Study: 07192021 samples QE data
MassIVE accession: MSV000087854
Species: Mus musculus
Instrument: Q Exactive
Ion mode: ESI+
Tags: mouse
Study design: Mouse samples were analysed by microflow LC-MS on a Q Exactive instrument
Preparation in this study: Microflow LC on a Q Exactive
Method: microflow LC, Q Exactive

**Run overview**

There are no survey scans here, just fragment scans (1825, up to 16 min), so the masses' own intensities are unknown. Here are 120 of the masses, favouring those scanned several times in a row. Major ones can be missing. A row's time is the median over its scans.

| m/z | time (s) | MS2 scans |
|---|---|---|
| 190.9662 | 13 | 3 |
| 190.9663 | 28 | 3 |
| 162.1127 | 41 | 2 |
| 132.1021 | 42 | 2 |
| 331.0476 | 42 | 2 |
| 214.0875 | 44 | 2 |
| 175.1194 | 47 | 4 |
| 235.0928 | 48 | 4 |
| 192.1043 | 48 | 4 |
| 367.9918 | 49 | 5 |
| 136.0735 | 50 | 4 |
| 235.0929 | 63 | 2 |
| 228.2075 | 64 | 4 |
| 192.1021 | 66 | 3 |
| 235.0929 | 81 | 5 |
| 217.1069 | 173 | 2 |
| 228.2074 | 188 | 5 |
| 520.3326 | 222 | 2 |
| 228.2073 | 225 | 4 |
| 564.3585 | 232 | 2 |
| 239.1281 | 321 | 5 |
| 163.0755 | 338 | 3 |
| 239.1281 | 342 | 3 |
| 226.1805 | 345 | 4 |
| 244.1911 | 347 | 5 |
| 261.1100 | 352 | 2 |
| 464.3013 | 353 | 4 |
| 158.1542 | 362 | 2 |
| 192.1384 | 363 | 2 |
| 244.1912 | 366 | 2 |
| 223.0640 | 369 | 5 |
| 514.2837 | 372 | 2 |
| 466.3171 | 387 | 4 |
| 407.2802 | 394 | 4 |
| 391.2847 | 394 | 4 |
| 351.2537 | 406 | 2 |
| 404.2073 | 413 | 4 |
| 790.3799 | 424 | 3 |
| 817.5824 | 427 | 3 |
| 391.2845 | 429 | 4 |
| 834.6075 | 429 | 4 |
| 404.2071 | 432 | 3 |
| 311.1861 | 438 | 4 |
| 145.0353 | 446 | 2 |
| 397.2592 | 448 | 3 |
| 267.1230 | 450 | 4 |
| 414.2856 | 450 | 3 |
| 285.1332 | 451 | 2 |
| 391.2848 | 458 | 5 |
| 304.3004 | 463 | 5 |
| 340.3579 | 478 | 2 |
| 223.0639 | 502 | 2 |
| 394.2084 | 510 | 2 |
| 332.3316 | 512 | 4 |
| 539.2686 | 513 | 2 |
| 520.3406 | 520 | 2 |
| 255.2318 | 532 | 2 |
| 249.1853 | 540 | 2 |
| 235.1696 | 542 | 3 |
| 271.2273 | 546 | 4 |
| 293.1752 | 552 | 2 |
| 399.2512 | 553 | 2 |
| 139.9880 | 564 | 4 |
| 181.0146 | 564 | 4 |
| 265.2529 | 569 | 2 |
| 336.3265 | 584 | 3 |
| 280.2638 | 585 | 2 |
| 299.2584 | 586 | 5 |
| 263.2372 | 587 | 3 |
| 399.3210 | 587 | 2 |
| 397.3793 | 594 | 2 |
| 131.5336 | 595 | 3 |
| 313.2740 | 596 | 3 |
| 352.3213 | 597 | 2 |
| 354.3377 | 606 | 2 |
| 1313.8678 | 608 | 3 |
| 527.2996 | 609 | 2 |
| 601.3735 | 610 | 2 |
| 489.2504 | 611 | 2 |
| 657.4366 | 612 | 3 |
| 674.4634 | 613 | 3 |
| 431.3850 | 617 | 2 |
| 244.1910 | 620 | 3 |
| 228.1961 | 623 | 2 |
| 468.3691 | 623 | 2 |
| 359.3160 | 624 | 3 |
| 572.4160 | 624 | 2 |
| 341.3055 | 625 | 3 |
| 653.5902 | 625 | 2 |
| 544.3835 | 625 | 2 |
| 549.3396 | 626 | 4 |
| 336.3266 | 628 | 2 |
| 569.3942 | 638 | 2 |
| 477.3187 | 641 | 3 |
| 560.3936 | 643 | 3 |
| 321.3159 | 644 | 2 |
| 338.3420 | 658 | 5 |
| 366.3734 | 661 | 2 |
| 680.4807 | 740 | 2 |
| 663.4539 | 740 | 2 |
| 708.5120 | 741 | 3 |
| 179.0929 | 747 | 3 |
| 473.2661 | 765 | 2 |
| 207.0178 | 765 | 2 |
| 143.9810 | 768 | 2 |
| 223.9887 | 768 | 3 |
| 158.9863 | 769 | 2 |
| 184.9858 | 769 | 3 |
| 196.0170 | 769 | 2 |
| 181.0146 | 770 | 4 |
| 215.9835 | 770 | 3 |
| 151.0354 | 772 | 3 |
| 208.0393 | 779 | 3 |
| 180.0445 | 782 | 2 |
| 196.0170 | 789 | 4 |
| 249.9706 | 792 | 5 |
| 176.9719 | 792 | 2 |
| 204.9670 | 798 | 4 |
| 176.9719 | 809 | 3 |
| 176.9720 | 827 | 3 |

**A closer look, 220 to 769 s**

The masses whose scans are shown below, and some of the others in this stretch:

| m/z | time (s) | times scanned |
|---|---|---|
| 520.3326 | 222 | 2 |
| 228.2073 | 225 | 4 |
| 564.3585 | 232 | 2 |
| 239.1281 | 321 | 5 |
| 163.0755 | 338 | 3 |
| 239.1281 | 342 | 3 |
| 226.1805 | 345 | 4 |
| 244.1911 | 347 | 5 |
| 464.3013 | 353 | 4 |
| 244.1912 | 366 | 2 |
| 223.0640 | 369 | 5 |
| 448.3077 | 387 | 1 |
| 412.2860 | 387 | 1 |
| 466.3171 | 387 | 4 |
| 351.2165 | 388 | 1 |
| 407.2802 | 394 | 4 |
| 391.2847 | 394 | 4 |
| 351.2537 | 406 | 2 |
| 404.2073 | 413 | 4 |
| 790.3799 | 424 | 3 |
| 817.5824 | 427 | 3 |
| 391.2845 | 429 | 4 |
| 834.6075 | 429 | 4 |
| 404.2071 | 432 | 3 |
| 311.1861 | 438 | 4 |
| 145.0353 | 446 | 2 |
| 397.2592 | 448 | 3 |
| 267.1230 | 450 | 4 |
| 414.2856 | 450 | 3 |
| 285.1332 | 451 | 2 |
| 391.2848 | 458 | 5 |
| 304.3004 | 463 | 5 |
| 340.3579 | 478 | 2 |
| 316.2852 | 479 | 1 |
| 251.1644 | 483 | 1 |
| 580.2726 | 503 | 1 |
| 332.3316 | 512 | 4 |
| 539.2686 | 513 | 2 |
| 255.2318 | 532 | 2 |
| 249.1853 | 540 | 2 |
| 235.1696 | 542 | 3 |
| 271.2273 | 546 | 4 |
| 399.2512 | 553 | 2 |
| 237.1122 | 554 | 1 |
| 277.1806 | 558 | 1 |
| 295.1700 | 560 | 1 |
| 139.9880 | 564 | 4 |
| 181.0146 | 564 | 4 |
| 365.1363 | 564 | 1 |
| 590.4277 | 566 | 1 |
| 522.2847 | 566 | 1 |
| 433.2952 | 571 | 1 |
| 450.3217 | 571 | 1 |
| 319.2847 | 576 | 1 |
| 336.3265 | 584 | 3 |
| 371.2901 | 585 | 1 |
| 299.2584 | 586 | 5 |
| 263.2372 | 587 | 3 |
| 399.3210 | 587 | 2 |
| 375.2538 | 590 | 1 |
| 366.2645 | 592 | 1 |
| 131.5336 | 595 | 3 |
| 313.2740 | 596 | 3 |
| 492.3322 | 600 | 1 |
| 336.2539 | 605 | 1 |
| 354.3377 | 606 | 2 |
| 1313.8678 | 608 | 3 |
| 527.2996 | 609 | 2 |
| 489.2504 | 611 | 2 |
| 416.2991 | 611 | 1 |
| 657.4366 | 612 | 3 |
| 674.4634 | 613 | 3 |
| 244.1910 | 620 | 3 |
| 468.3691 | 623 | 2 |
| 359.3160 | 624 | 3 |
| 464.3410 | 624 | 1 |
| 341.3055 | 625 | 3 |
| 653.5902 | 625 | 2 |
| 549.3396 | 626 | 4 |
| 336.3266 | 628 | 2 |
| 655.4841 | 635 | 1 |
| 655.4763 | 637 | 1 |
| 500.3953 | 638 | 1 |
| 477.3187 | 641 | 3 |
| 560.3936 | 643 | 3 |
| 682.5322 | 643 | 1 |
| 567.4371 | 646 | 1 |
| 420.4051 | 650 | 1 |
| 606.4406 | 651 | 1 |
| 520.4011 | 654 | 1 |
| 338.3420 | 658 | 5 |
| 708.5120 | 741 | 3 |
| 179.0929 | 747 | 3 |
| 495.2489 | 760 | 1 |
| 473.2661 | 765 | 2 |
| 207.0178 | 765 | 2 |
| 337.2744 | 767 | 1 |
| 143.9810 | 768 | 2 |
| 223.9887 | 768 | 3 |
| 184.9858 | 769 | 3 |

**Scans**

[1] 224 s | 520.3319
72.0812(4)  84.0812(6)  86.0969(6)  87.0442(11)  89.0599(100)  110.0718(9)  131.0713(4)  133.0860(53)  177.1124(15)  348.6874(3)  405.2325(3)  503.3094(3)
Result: Composition C22H50NO12+; not identified further. (p = 0.98).
Peak assignments:
177.1124 = C8H17O4+
133.0860 = C6H13O3+
89.0599 = C4H9O2+
87.0442 = C4H7O2+

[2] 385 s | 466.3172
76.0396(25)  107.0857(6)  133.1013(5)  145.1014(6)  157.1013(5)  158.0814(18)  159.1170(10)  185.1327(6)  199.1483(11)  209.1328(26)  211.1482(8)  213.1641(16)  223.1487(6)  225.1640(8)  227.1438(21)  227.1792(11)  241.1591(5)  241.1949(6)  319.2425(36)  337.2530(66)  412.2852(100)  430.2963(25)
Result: [M+H]+, C26H43NO6, CC(CCC(=O)NCC(=O)O)C1CCC2C3C(O)CC4CC(O)CCC4(C)C3CC(O)C12C, glycocholic acid [level 2].
Peak assignments:
430.2963 = C26H40NO4+ (2 H2O lost)
412.2852 = C26H38NO3+ (3 H2O lost)
337.2530 = C24H33O+
319.2425 = C24H31+
241.1949 = C18H25+
241.1591 = C17H21O+
227.1792 = C17H23+
227.1438 = C16H19O+
225.1640 = C17H21+
223.1487 = C17H19+
213.1641 = C16H21+
211.1482 = C16H19+
209.1328 = C16H17+
199.1483 = C15H19+
185.1327 = C14H17+
159.1170 = C12H15+
158.0814 = C7H12NO3+ (*C(C)CCC(=O)NCC(=O)O)
157.1013 = C12H13+
145.1014 = C11H13+
133.1013 = C10H13+
107.0857 = C8H11+
76.0396 = C2H6NO2+

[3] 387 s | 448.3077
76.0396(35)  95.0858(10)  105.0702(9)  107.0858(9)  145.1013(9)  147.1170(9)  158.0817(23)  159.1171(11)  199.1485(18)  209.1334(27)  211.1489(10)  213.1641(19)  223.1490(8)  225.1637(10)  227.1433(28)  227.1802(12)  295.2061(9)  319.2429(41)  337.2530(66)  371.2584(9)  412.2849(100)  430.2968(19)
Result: Elutes with scan 2, and together they fit one molecule, C26H43NO6, as [M+H]+ there and [M+H-H2O]+ here. So this ion is probably C26H42NO5+.
Peak assignments:
430.2968 = C26H40NO4+ (H2O lost)
412.2849 = C26H38NO3+ (2 H2O lost)
371.2584 = C24H35O3+ (C2H7NO2 lost)
337.2530 = C24H33O+
319.2429 = C24H31+
227.1802 = C17H23+
227.1433 = C16H19O+
225.1637 = C17H21+
223.1490 = C17H19+
213.1641 = C16H21+
211.1489 = C16H19+
209.1334 = C16H17+
199.1485 = C15H19+
159.1171 = C12H15+
158.0817 = C7H12NO3+
147.1170 = C11H15+
145.1013 = C11H13+
107.0858 = C8H11+
105.0702 = C8H9+
95.0858 = C7H11+
76.0396 = C2H6NO2+

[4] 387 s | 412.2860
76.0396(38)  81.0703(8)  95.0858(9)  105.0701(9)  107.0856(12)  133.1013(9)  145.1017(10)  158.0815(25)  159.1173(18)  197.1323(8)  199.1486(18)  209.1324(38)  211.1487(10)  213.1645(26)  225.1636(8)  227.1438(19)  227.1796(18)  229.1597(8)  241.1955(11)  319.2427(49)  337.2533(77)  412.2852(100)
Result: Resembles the [M+H-2H2O]+ spectrum of Glycoursodeoxycholic acid (CC(CCC(=O)NCC(=O)O)C1CCC2C3C(O)CC4CC(O)CCC4(C)C3CCC12C, m/z 414.3003); the precursor differs by -H2. (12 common, 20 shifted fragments) Ion formula C26H38NO3+. The scaffold is a hypothesis.
Peak assignments:
412.2852 = precursor
337.2533 = C24H33O+ (C2H5NO2 lost)
319.2427 = C24H31+ (C2H7NO3 lost)
241.1955 = C18H25+ (C8H13NO3 lost)
229.1597 = C16H21O+ (C10H17NO2 lost)
227.1796 = C17H23+ (C9H15NO3 lost)
227.1438 = C16H19O+ (C10H19NO2 lost)
225.1636 = C17H21+ (C9H17NO3 lost)
213.1645 = C16H21+ (C10H17NO3 lost)
211.1487 = C16H19+
209.1324 = C16H17+
199.1486 = C15H19+
197.1323 = C15H17+
159.1173 = C12H15+
158.0815 = C7H12NO3+
145.1017 = C11H13+
133.1013 = C10H13+
107.0856 = C8H11+
105.0701 = C8H9+
95.0858 = C7H11+
81.0703 = C6H9+
76.0396 = C2H6NO2+

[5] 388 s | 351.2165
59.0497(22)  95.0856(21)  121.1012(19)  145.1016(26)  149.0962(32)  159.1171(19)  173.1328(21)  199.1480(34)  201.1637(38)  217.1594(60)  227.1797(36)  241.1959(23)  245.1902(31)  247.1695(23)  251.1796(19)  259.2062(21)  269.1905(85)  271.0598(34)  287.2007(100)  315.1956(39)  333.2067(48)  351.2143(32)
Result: Composition C20H31O5+; not identified further. (p = 1.00).
Peak assignments:
351.2143 = precursor
333.2067 = C20H29O4+ (H2O lost)
315.1956 = C20H27O3+ (2 H2O lost)
287.2007 = C19H27O2+ (CH2O2 + H2O lost)
269.1905 = C19H25O+
259.2062 = C18H27O+ (C2H4O4 lost)
251.1796 = C19H23+
247.1695 = C16H23O2+ (C4H8O3 lost)
245.1902 = C17H25O+ (C3H6O4 lost)
241.1959 = C18H25+ (C2H6O5 lost)
227.1797 = C17H23+ (C3H8O5 lost)
217.1594 = C15H21O+ (C5H10O4 lost)
201.1637 = C15H21+ (C5H10O5 lost)
199.1480 = C15H19+ (C5H12O5 lost)
173.1328 = C13H17+ (C7H14O5 lost)
159.1171 = C12H15+ (C8H16O5 lost)
149.0962 = C10H13O+
145.1016 = C11H13+
121.1012 = C9H13+
95.0856 = C7H11+
59.0497 = C3H7O+

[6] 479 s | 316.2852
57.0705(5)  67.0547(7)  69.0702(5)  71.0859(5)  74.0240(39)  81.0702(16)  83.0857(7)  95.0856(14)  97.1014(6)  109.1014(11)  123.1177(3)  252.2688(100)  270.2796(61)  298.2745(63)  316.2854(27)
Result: Likely formula C18H37NO3 ([M+H]+, ion C18H38NO3+). (p = 0.98).
Peak assignments:
316.2854 = precursor
298.2745 = C18H36NO2+ (H2O lost)
270.2796 = C17H36NO+ (CH2O2 lost)
252.2688 = C17H34N+ (CH2O2 + H2O lost)
109.1014 = C8H13+
97.1014 = C7H13+
95.0856 = C7H11+
83.0857 = C6H11+
81.0702 = C6H9+
74.0240 = C2H4NO2+
71.0859 = C5H11+
69.0702 = C5H9+
67.0547 = C5H7+
57.0705 = C4H9+

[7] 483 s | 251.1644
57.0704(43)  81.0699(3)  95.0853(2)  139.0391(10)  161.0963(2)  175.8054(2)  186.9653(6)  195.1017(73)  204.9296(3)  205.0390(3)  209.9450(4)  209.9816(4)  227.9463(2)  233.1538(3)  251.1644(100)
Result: Composition C15H23O3+; not identified further. (p = 1.00).
Peak assignments:
251.1644 = precursor
233.1538 = C15H21O2+ (H2O lost)
195.1017 = C11H15O3+ (C4H8 lost)
139.0391 = C7H7O3+ (C8H16 lost)
57.0704 = C4H9+ (C11H14O3 lost)

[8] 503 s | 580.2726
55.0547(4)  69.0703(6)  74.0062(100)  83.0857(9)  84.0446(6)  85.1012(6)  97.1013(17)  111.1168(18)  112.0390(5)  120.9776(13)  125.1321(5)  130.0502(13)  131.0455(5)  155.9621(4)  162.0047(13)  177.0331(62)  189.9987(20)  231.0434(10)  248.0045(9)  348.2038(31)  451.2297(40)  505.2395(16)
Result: Likely formula C25H45N3O8S2 ([M+H]+, ion C25H46N3O8S2+). (p = 0.97).
Peak assignments:
505.2395 = C23H41N2O6S2+ (C2H5NO2 lost)
451.2297 = C20H39N2O5S2+ (C5H7NO3 lost)
348.2038 = C17H34NO2S2+
248.0045 = C8H10NO4S2+
162.0047 = C5H8NOS2+
131.0455 = C4H7N2O3+
130.0502 = C5H8NO3+
125.1321 = C9H17+
112.0390 = C5H6NO2+
111.1168 = C8H15+
97.1013 = C7H13+
85.1012 = C6H13+
84.0446 = C4H6NO+
83.0857 = C6H11+
74.0062 = C2H4NS+
69.0703 = C5H9+
55.0547 = C4H7+
Candidates for C25H45N3O8S2 [M+H]+, with the chance of each:
CCCCCCCCCCCCOC(=O)CCSSCC(NC(=O)CCC(N)C(=O)O)C(=O)NCC(=O)O (in silico), p=19%
none of these, p=81%

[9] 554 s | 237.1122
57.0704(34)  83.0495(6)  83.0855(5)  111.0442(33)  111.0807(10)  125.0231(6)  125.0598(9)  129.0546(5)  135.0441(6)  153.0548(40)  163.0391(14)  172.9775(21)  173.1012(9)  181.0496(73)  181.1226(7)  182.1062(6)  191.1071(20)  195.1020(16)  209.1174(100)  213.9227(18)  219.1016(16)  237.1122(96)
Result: Composition C13H17O4+; not identified further. (p = 0.99).
Peak assignments:
237.1122 = precursor
219.1016 = C13H15O3+ (H2O lost)
209.1174 = C12H17O3+ (CO lost)
195.1020 = C11H15O3+ (C2H2O lost)
191.1071 = C12H15O2+ (CH2O2 lost)
181.1226 = C11H17O2+ (C2O2 lost)
181.0496 = C9H9O4+ (C4H8 lost)
163.0391 = C9H7O3+ (C4H10O lost)
153.0548 = C8H9O3+ (C5H8O lost)
135.0441 = C8H7O2+ (C5H10O2 lost)
129.0546 = C6H9O3+ (C7H8O lost)
125.0598 = C7H9O2+ (C6H8O2 lost)
125.0231 = C6H5O3+ (C7H12O lost)
111.0807 = C7H11O+ (C6H6O3 lost)
111.0442 = C6H7O2+ (C7H10O2 lost)
83.0855 = C6H11+ (C7H6O4 lost)
83.0495 = C5H7O+ (C8H10O3 lost)
57.0704 = C4H9+ (C9H8O4 lost)

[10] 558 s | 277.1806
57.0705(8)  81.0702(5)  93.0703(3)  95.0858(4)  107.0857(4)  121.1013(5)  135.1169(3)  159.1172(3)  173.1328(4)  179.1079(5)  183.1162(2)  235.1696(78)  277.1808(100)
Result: Composition C17H25O3+; not identified further. (p = 1.00).
Peak assignments:
277.1808 = precursor
235.1696 = C15H23O2+ (C2H2O lost)
173.1328 = C13H17+ (C4H8O3 lost)
121.1013 = C9H13+ (C8H12O3 lost)
107.0857 = C8H11+ (C9H14O3 lost)
95.0858 = C7H11+ (C10H14O3 lost)
93.0703 = C7H9+ (C10H16O3 lost)
81.0702 = C6H9+ (C11H16O3 lost)
57.0705 = C4H9+

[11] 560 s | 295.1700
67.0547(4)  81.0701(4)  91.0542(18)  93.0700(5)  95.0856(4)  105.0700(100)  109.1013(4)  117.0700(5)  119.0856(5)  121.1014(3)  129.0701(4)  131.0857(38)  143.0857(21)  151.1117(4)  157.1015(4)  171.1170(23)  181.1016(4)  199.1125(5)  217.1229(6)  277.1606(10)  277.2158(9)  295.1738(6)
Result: Composition C20H23O2+; not identified further. (p = 1.00).
Peak assignments:
217.1229 = C14H17O2+ (C6H6 lost)
199.1125 = C14H15O+ (C6H8O lost)
171.1170 = C13H15+ (C7H8O2 lost)
143.0857 = C11H11+ (C9H12O2 lost)
131.0857 = C10H11+ (C10H12O2 lost)
129.0701 = C10H9+ (C10H14O2 lost)
119.0856 = C9H11+ (C11H12O2 lost)
117.0700 = C9H9+ (C11H14O2 lost)
109.1013 = C8H13+ (C12H10O2 lost)
105.0700 = C8H9+ (C12H14O2 lost)
93.0700 = C7H9+
91.0542 = C7H7+

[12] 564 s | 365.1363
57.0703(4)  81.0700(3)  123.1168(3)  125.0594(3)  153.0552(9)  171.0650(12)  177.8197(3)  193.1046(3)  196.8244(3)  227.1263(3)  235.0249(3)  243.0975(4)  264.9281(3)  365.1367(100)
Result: Best ion formula, uncertain: C20H22NaO5+. This ion alone may not settle the call. (p = 0.78).
Peak assignments:
365.1367 = precursor
171.0650 = C8H11O4+ (C12H11NaO lost)
153.0552 = C8H9O3+
125.0594 = C7H9O2+
123.1168 = C9H15+
81.0700 = C6H9+
57.0703 = C4H9+

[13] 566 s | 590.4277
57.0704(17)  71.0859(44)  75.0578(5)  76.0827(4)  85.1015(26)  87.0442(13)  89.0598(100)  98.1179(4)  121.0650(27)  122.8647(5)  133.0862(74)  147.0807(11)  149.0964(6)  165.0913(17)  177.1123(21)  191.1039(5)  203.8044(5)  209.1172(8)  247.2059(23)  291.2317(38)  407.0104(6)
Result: Likely formula C31H56O9 ([M+NH4]+, ion C31H60NO9+). (p = 0.98).
Peak assignments:
291.2317 = C19H31O2+
247.2059 = C17H27O+
209.1172 = C12H17O3+
165.0913 = C10H13O2+
149.0964 = C10H13O+
147.0807 = C10H11O+
121.0650 = C8H9O+
87.0442 = C4H7O2+
85.1015 = C6H13+
71.0859 = C5H11+
57.0704 = C4H9+
Candidates for C31H56O9 [M+NH4]+, with the chance of each:
CCCCCCCCCc1ccc(OCCOCCOCCOCCOCCOCCOCCOCCO)cc1, p=42%
CCCCCCC(C)(C)c1ccc(OCCOCCOCCOCCOCCOCCOCCOCCO)cc1, p=7%
CCC(C)CCC(CC)c1ccc(OCCOCCOCCOCCOCCOCCOCCOCCO)cc1, p=3%
none of these, p=48%

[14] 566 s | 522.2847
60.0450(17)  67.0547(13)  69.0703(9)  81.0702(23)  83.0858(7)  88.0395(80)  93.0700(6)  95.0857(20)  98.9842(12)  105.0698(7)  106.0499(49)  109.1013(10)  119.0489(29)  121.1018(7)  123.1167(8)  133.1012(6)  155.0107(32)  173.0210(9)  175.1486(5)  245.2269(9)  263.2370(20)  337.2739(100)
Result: A weak lead: LPS 18:2, C24H44NO9P, [M+H]+. (p = 0.65).
Peak assignments:
337.2739 = C21H37O3+ (C3H8NO6P lost)
263.2370 = C18H31O+
245.2269 = C18H29+
175.1486 = C13H19+
173.0210 = C3H10O6P+
155.0107 = C3H8O5P+
133.1012 = C10H13+
123.1167 = C9H15+
121.1018 = C9H13+
119.0489 = C8H7O+
109.1013 = C8H13+
106.0499 = C3H8NO3+
105.0698 = C8H9+
98.9842 = H4O4P+
95.0857 = C7H11+
93.0700 = C7H9+
88.0395 = C3H6NO2+
83.0858 = C6H11+
81.0702 = C6H9+
69.0703 = C5H9+
67.0547 = C5H7+
60.0450 = C2H6NO+

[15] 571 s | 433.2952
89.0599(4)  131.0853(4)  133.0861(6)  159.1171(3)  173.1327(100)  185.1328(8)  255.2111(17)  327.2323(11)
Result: Tentatively CC(C)c1ccc2c(c1)CCC1C(C)(C(=O)OCCOCCOCCO)CCCC21C (C26H40O5, [M+H]+). (p = 0.69).
Peak assignments:
327.2323 = C22H31O2+ (C4H10O3 lost)
255.2111 = C19H27+ (C7H14O5 lost)
185.1328 = C14H17+
173.1327 = C13H17+
131.0853 = C10H11+
Candidates for C26H40O5 [M+H]+, with the chance of each:
CC(C)c1ccc2c(c1)CCC1C(C)(C(=O)OCCOCCOCCO)CCCC21C, p=69%
none of these, p=31%

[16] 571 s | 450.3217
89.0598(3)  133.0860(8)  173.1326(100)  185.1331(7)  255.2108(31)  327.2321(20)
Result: Appears at about the same time as scan 15, and together they fit one molecule, C26H40O5, as [M+H]+ there and [M+NH4]+ here. So this ion is probably C26H44NO5+.
Peak assignments:
255.2108 = C19H27+ (C7H17NO5 lost)
185.1331 = C14H17+
173.1326 = C13H17+

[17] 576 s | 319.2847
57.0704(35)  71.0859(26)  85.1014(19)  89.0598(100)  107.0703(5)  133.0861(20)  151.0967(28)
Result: C18H38O4, seen as [M+H]+. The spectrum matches Triethylene Glycol Monododecyl Ether, CCCCCCCCCCCCOCCOCCOCCO (MSI level 2). Chain isomers are possible.
Peak assignments:
151.0967 = C6H15O4+ (C12H24 lost)
107.0703 = C4H11O3+
85.1014 = C6H13+
71.0859 = C5H11+
57.0704 = C4H9+

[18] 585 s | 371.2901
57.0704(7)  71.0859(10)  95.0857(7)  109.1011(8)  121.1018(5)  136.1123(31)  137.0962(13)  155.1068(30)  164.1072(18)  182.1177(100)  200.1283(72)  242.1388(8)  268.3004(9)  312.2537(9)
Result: Likely formula C20H35NO4 ([M+NH4]+, ion C20H39N2O4+). (p = 0.97). Class: Fatty Acyls.
Peak assignments:
312.2537 = C18H34NO3+ (C2H5NO lost)
268.3004 = C18H38N+ (C2HNO4 lost)
242.1388 = C12H20NO4+ (C8H19N lost)
200.1283 = C10H18NO3+ (C10H21NO lost)
182.1177 = C10H16NO2+ (C10H23NO2 lost)
164.1072 = C10H14NO+
155.1068 = C9H15O2+
137.0962 = C9H13O+
136.1123 = C9H14N+
121.1018 = C9H13+
109.1011 = C8H13+
95.0857 = C7H11+
71.0859 = C5H11+
57.0704 = C4H9+

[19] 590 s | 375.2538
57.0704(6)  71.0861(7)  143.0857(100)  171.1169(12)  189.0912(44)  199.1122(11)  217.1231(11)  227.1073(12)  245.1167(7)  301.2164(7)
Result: Best ion formula, uncertain: C23H35O4+. (p = 0.65).
Peak assignments:
301.2164 = C20H29O2+ (C3H6O2 lost)
245.1167 = C15H17O3+ (C8H18O lost)
217.1231 = C14H17O2+ (C9H18O2 lost)
199.1122 = C14H15O+ (C9H20O3 lost)
189.0912 = C12H13O2+ (C11H22O2 lost)
171.1169 = C13H15+
143.0857 = C11H11+
71.0861 = C5H11+
57.0704 = C4H9+

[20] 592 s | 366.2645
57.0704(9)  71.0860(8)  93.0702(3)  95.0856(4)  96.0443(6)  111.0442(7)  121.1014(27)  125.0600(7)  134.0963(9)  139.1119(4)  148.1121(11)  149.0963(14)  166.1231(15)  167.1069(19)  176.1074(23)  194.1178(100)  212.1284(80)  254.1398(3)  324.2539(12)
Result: Composition C21H36NO4+; not identified further. (p = 0.97).
Peak assignments:
324.2539 = C19H34NO3+ (C2H2O lost)
212.1284 = C11H18NO3+ (C10H18O lost)
194.1178 = C11H16NO2+ (C10H20O2 lost)
176.1074 = C11H14NO+ (C10H22O3 lost)
167.1069 = C10H15O2+ (C11H21NO2 lost)
166.1231 = C10H16NO+
149.0963 = C10H13O+
148.1121 = C10H14N+
139.1119 = C9H15O+
134.0963 = C9H12N+
125.0600 = C7H9O2+
121.1014 = C9H13+
111.0442 = C6H7O2+
96.0443 = C5H6NO+
71.0860 = C5H11+
57.0704 = C4H9+

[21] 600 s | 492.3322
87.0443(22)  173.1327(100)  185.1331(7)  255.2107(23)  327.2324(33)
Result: Likely formula C28H42O6 ([M+NH4]+, ion C28H46NO6+). (p = 0.97).
Peak assignments:
327.2324 = C22H31O2+ (C6H15NO4 lost)
255.2107 = C19H27+
185.1331 = C14H17+
173.1327 = C13H17+
87.0443 = C4H7O2+
Candidates for C28H42O6 [M+NH4]+, with the chance of each:
CC(=O)OCCOCCOCCOC(=O)C1(C)CCCC2(C)c3ccc(C(C)C)cc3CCC12 (in silico), p=21%
none of these, p=79%

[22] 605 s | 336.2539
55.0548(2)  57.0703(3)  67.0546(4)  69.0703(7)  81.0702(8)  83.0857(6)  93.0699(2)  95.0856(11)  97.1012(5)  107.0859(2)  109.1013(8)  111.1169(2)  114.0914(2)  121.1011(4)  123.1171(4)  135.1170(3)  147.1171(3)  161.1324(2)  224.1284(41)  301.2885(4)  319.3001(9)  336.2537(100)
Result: Composition C20H34NO3+; not identified further. (p = 0.98).
Peak assignments:
336.2537 = precursor
224.1284 = C12H18NO3+ (C8H16 lost)
161.1324 = C12H17+ (C8H17NO3 lost)
147.1171 = C11H15+ (C9H19NO3 lost)
135.1170 = C10H15+
123.1171 = C9H15+
121.1011 = C9H13+
114.0914 = C6H12NO+
111.1169 = C8H15+
109.1013 = C8H13+
107.0859 = C8H11+
97.1012 = C7H13+
95.0856 = C7H11+
93.0699 = C7H9+
83.0857 = C6H11+
81.0702 = C6H9+
69.0703 = C5H9+
67.0546 = C5H7+
57.0703 = C4H9+
55.0548 = C4H7+

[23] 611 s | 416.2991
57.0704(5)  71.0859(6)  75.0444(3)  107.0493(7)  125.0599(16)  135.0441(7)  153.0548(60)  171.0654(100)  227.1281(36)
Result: Composition C22H42NO6+; not identified further. (p = 0.94).
Peak assignments:
227.1281 = C12H19O4+ (C10H23NO2 lost)
171.0654 = C8H11O4+
153.0548 = C8H9O3+
135.0441 = C8H7O2+
125.0599 = C7H9O2+
107.0493 = C7H7O+
71.0859 = C5H11+
57.0704 = C4H9+

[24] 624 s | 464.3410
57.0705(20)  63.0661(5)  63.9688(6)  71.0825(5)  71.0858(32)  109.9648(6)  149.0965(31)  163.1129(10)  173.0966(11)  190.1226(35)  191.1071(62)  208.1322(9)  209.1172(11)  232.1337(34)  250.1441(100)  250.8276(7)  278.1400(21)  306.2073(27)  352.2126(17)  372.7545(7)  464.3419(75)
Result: Candidate ion formulas, none certain: C24H50NO5S+, score 0.56. Assuming C24H50NO5S+: assigned product ions: 209.1172 C12H17O3+, 191.1071 C12H15O2+, 190.1226 C12H16NO+, 173.0966 C12H13O+, 163.1129 C11H15O+, 149.0965 C10H13O+, 71.0858 C5H11+, 57.0705 C4H9+.

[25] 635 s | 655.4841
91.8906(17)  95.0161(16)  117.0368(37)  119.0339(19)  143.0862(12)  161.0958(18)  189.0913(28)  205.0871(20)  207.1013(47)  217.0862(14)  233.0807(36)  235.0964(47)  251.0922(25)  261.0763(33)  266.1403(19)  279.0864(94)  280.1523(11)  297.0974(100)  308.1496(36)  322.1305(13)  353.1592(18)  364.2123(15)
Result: Unknown.

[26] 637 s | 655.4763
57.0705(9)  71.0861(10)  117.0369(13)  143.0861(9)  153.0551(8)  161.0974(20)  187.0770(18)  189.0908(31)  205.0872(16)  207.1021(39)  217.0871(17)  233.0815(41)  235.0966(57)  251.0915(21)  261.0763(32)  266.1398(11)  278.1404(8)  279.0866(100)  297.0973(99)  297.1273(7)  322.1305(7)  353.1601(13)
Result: Unassigned.

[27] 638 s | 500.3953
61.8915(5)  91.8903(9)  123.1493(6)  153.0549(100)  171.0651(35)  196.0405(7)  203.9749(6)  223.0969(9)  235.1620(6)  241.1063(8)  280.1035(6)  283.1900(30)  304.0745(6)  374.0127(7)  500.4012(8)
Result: Likely formula C28H50O6 ([M+NH4]+, ion C28H54NO6+). (p = 0.92).
Peak assignments:
500.4012 = precursor
283.1900 = C16H27O4+
223.0969 = C12H15O4+
171.0651 = C8H11O4+
153.0549 = C8H9O3+

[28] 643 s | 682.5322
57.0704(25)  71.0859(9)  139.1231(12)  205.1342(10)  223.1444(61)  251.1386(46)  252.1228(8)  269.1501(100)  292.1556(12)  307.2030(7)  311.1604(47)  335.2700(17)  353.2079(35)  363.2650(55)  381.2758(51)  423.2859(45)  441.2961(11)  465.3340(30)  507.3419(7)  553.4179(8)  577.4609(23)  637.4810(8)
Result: No annotation.

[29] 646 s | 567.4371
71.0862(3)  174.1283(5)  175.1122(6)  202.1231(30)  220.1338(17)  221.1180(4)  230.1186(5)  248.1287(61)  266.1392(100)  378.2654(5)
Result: Best ion formula, uncertain: C32H59N2O6+. (p = 0.66).
Peak assignments:
378.2654 = C22H36NO4+ (C10H23NO2 lost)
266.1392 = C14H20NO4+
248.1287 = C14H18NO3+
230.1186 = C14H16NO2+
221.1180 = C13H17O3+
220.1338 = C13H18NO2+
202.1231 = C13H16NO+
175.1122 = C12H15O+
174.1283 = C12H16N+

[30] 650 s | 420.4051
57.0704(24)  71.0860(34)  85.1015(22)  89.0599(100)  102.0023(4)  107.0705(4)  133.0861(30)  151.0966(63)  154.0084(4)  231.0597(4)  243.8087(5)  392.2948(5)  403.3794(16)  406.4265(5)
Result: Likely formula C24H50O4 ([M+NH4]+, ion C24H54NO4+). (p = 0.98).
Peak assignments:
403.3794 = C24H51O4+ (NH3 lost)
151.0966 = C6H15O4+
107.0705 = C4H11O3+
85.1015 = C6H13+
71.0860 = C5H11+
57.0704 = C4H9+
Candidates for C24H50O4 [M+NH4]+, with the chance of each:
2-[2-(2-octadecoxyethoxy)ethoxy]ethanol, CCCCCCCCCCCCCCCCCCOCCOCCOCCO, p=46%
CC(C)CCCCCCCCCCCCCCCOCCOCCOCCO (in silico), p=6%
none of these, p=48%

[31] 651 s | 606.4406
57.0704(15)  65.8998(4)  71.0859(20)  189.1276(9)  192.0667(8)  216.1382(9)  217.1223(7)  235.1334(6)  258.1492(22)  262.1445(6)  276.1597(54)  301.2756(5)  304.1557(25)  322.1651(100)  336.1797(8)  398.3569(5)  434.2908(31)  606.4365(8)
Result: Not annotated.

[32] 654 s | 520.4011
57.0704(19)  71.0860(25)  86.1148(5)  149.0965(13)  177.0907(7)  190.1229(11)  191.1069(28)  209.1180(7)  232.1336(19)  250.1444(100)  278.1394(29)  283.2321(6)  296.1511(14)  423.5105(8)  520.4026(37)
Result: Best ion formula, uncertain: C31H54NO5+. (p = 0.53).
Peak assignments:
520.4026 = precursor
278.1394 = C15H20NO4+
250.1444 = C14H20NO3+
232.1336 = C14H18NO2+
209.1180 = C12H17O3+
191.1069 = C12H15O2+
190.1229 = C12H16NO+
177.0907 = C11H13O2+
149.0965 = C10H13O+
71.0860 = C5H11+
57.0704 = C4H9+

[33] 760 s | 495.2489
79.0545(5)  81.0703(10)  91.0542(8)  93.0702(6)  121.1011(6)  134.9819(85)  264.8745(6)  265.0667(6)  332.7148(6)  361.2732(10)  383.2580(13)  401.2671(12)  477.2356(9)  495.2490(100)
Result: Likely formula C24H41O7P ([M+Na]+, ion C24H41NaO7P+). (p = 0.94). Class: Glycerophospholipids.
Peak assignments:
495.2490 = precursor
401.2671 = C23H38NaO4+ (CH3O3P lost)
361.2732 = C23H37O3+ (CH4NaO4P lost)
134.9819 = CH5NaO4P+
121.1011 = C9H13+
93.0702 = C7H9+
91.0542 = C7H7+
81.0703 = C6H9+
79.0545 = C6H7+
Candidates for C24H41O7P [M+Na]+, with the chance of each:
CCCCCC=CCC=CCC=CCC=CCCCC(=O)OCC(O)COP(=O)(O)OC (in silico), p=16%
CCCCCC=CCC=CCC=CCC=CCCCC(=O)OC(CO)COP(=O)(O)OC (in silico), p=4%
none of these, p=80%

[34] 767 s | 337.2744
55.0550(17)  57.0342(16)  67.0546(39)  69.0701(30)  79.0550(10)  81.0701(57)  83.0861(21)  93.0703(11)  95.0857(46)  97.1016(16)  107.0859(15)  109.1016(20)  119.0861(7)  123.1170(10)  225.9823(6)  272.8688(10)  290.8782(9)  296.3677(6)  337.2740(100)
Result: A weak lead: MG 18:2, C21H38O4, [M+H-H2O]+. (p = 0.68).
Peak assignments:
337.2740 = precursor
123.1170 = C9H15+
119.0861 = C9H11+
109.1016 = C8H13+
107.0859 = C8H11+
97.1016 = C7H13+
95.0857 = C7H11+
93.0703 = C7H9+
83.0861 = C6H11+
81.0701 = C6H9+
79.0550 = C6H7+
69.0701 = C5H9+
67.0546 = C5H7+
57.0342 = C3H5O+
55.0550 = C4H7+

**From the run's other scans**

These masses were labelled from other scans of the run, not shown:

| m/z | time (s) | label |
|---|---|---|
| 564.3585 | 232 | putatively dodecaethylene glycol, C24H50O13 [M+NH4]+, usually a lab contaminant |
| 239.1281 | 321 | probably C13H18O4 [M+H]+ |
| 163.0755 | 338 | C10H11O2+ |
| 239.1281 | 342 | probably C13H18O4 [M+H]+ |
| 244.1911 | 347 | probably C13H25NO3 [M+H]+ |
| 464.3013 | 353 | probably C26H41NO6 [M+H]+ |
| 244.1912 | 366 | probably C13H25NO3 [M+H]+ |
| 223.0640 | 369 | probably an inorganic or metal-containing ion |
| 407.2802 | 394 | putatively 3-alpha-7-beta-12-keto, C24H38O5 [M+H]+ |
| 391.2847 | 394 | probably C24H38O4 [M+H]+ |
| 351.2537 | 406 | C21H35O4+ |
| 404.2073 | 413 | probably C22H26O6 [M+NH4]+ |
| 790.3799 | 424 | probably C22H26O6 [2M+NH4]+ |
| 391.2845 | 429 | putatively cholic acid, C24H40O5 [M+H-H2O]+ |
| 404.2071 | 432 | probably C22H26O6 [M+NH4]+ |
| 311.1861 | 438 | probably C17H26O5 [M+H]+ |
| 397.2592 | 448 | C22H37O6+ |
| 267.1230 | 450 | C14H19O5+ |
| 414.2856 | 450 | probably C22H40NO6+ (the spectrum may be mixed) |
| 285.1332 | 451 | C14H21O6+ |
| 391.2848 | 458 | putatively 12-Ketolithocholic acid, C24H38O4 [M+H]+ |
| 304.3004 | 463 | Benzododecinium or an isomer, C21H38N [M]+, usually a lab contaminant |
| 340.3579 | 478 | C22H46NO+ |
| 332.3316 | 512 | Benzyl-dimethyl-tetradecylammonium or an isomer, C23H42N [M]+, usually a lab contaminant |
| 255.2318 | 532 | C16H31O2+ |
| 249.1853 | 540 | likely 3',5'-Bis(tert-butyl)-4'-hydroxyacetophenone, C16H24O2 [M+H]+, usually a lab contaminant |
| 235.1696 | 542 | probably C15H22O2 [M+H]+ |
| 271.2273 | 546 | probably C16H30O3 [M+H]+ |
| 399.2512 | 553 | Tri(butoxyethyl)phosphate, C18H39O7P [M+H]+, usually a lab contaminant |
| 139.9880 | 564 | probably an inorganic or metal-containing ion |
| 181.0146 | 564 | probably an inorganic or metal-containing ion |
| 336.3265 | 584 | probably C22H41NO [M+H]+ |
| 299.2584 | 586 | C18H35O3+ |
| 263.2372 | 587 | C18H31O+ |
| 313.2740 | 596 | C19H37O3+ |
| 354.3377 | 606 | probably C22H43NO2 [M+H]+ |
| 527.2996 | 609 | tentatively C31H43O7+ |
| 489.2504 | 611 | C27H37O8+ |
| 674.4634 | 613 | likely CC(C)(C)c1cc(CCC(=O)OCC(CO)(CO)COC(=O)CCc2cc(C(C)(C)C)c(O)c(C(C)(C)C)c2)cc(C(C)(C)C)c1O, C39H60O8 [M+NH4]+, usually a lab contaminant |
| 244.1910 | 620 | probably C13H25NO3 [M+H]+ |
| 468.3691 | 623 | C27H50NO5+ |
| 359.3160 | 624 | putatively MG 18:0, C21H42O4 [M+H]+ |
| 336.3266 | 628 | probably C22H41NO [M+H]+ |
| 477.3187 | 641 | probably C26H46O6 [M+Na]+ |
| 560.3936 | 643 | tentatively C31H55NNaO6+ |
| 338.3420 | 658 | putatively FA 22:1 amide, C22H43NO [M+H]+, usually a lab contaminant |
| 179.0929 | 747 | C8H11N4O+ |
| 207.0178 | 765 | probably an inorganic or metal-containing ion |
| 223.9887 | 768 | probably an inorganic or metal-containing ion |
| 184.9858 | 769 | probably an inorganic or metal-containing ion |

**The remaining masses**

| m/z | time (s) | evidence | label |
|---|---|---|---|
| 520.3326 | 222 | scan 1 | C22H50NO12+ |
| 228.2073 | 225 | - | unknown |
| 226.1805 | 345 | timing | probably [M+H-H2O]+ of the molecule that gives 244.1911 (C13H25NO3) |
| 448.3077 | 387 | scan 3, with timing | probably [M+H-H2O]+ of the molecule that gives 466.3171 (putatively glycocholic acid) |
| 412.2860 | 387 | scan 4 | C26H38NO3+ |
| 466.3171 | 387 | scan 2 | putatively glycocholic acid, C26H43NO6 [M+H]+ |
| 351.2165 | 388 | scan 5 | C20H31O5+ |
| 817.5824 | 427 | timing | probably [2M+H]+ of the molecule that gives 391.2845 (putatively cholic acid) |
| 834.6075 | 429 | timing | probably [2M+NH4]+ of the molecule that gives 391.2845 (putatively cholic acid) |
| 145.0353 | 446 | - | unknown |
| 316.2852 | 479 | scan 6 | probably C18H37NO3 [M+H]+ |
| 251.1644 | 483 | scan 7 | C15H23O3+ |
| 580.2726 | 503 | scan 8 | probably C25H45N3O8S2 [M+H]+ |
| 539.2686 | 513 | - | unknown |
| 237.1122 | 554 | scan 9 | C13H17O4+ |
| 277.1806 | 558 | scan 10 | C17H25O3+ |
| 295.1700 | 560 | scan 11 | C20H23O2+ |
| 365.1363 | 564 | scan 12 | tentatively C20H22NaO5+ |
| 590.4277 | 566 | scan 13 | probably C31H56O9 [M+NH4]+ |
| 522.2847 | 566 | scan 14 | tentatively LPS 18:2, C24H44NO9P [M+H]+ |
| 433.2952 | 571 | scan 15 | tentatively CC(C)c1ccc2c(c1)CCC1C(C)(C(=O)OCCOCCOCCO)CCCC21C, C26H40O5 [M+H]+, usually a lab contaminant |
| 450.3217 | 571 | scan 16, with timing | probably [M+NH4]+ of the molecule that gives 433.2952 (C26H40O5), usually a lab contaminant |
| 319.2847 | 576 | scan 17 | putatively Triethylene Glycol Monododecyl Ether or an isomer, C18H38O4 [M+H]+, usually a lab contaminant |
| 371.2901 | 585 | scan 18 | probably C20H35NO4 [M+NH4]+ |
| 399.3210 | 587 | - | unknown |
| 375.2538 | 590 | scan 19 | tentatively C23H35O4+ |
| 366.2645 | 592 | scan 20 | C21H36NO4+ |
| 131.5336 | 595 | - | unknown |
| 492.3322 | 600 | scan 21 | probably C28H42O6 [M+NH4]+ |
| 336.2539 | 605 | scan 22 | C20H34NO3+ |
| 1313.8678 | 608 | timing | probably [2M+H]+ of the molecule that gives 674.4634 (C39H60O8), usually a lab contaminant |
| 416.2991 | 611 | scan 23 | C22H42NO6+ |
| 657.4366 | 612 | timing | probably [M+H]+ of the molecule that gives 674.4634 (C39H60O8), usually a lab contaminant |
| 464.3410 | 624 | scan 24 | unknown |
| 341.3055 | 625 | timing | probably [M+H-H2O]+ of the molecule that gives 359.3160 (putatively MG 18:0) |
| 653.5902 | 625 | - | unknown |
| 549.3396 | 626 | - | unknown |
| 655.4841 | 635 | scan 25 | unknown |
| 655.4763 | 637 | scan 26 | unknown |
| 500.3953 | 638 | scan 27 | probably C28H50O6 [M+NH4]+ |
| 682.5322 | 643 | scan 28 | unknown |
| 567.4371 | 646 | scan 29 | tentatively C32H59N2O6+ |
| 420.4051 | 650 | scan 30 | probably C24H50O4 [M+NH4]+ |
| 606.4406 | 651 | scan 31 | unknown |
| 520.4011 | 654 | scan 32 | tentatively C31H54NO5+ |
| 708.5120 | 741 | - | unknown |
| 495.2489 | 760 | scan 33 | probably C24H41O7P [M+Na]+ |
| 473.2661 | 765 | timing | probably [M+H]+ of the molecule that gives 495.2489 (C24H41O7P) |
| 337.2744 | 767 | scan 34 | tentatively MG 18:2, C21H38O4 [M+H-H2O]+ |
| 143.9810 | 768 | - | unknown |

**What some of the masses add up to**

- At 347 s, 2 masses probably come from one molecule, C13H25NO3: 244.1911 [M+H]+ and 226.1805 [M+H-H2O]+.
- At 387 s, 2 masses probably come from one molecule, putatively glycocholic acid (C26H43NO6): 466.3171 [M+H]+ and 448.3077 [M+H-H2O]+.
- At 429 s, 3 masses probably come from one molecule, putatively cholic acid (C24H40O5): 391.2845 [M+H-H2O]+, 817.5824 [2M+H]+ and 834.6075 [2M+NH4]+.
- At 571 s, 2 masses probably come from one molecule, tentatively CC(C)c1ccc2c(c1)CCC1C(C)(C(=O)OCCOCCOCCO)CCCC21C (C26H40O5), usually a lab contaminant: 433.2952 [M+H]+ and 450.3217 [M+NH4]+.
- At 613 s, 3 masses probably come from one molecule, likely CC(C)(C)c1cc(CCC(=O)OCC(CO)(CO)COC(=O)CCc2cc(C(C)(C)C)c(O)c(C(C)(C)C)c2)cc(C(C)(C)C)c1O (C39H60O8), usually a lab contaminant: 674.4634 [M+NH4]+, 657.4366 [M+H]+ and 1313.8678 [2M+H]+.
- At 624 s, 2 masses probably come from one molecule, putatively MG 18:0 (C21H42O4): 359.3160 [M+H]+ and 341.3055 [M+H-H2O]+.
- At 760 s, 2 masses probably come from one molecule, C24H41O7P: 495.2489 [M+Na]+ and 473.2661 [M+H]+.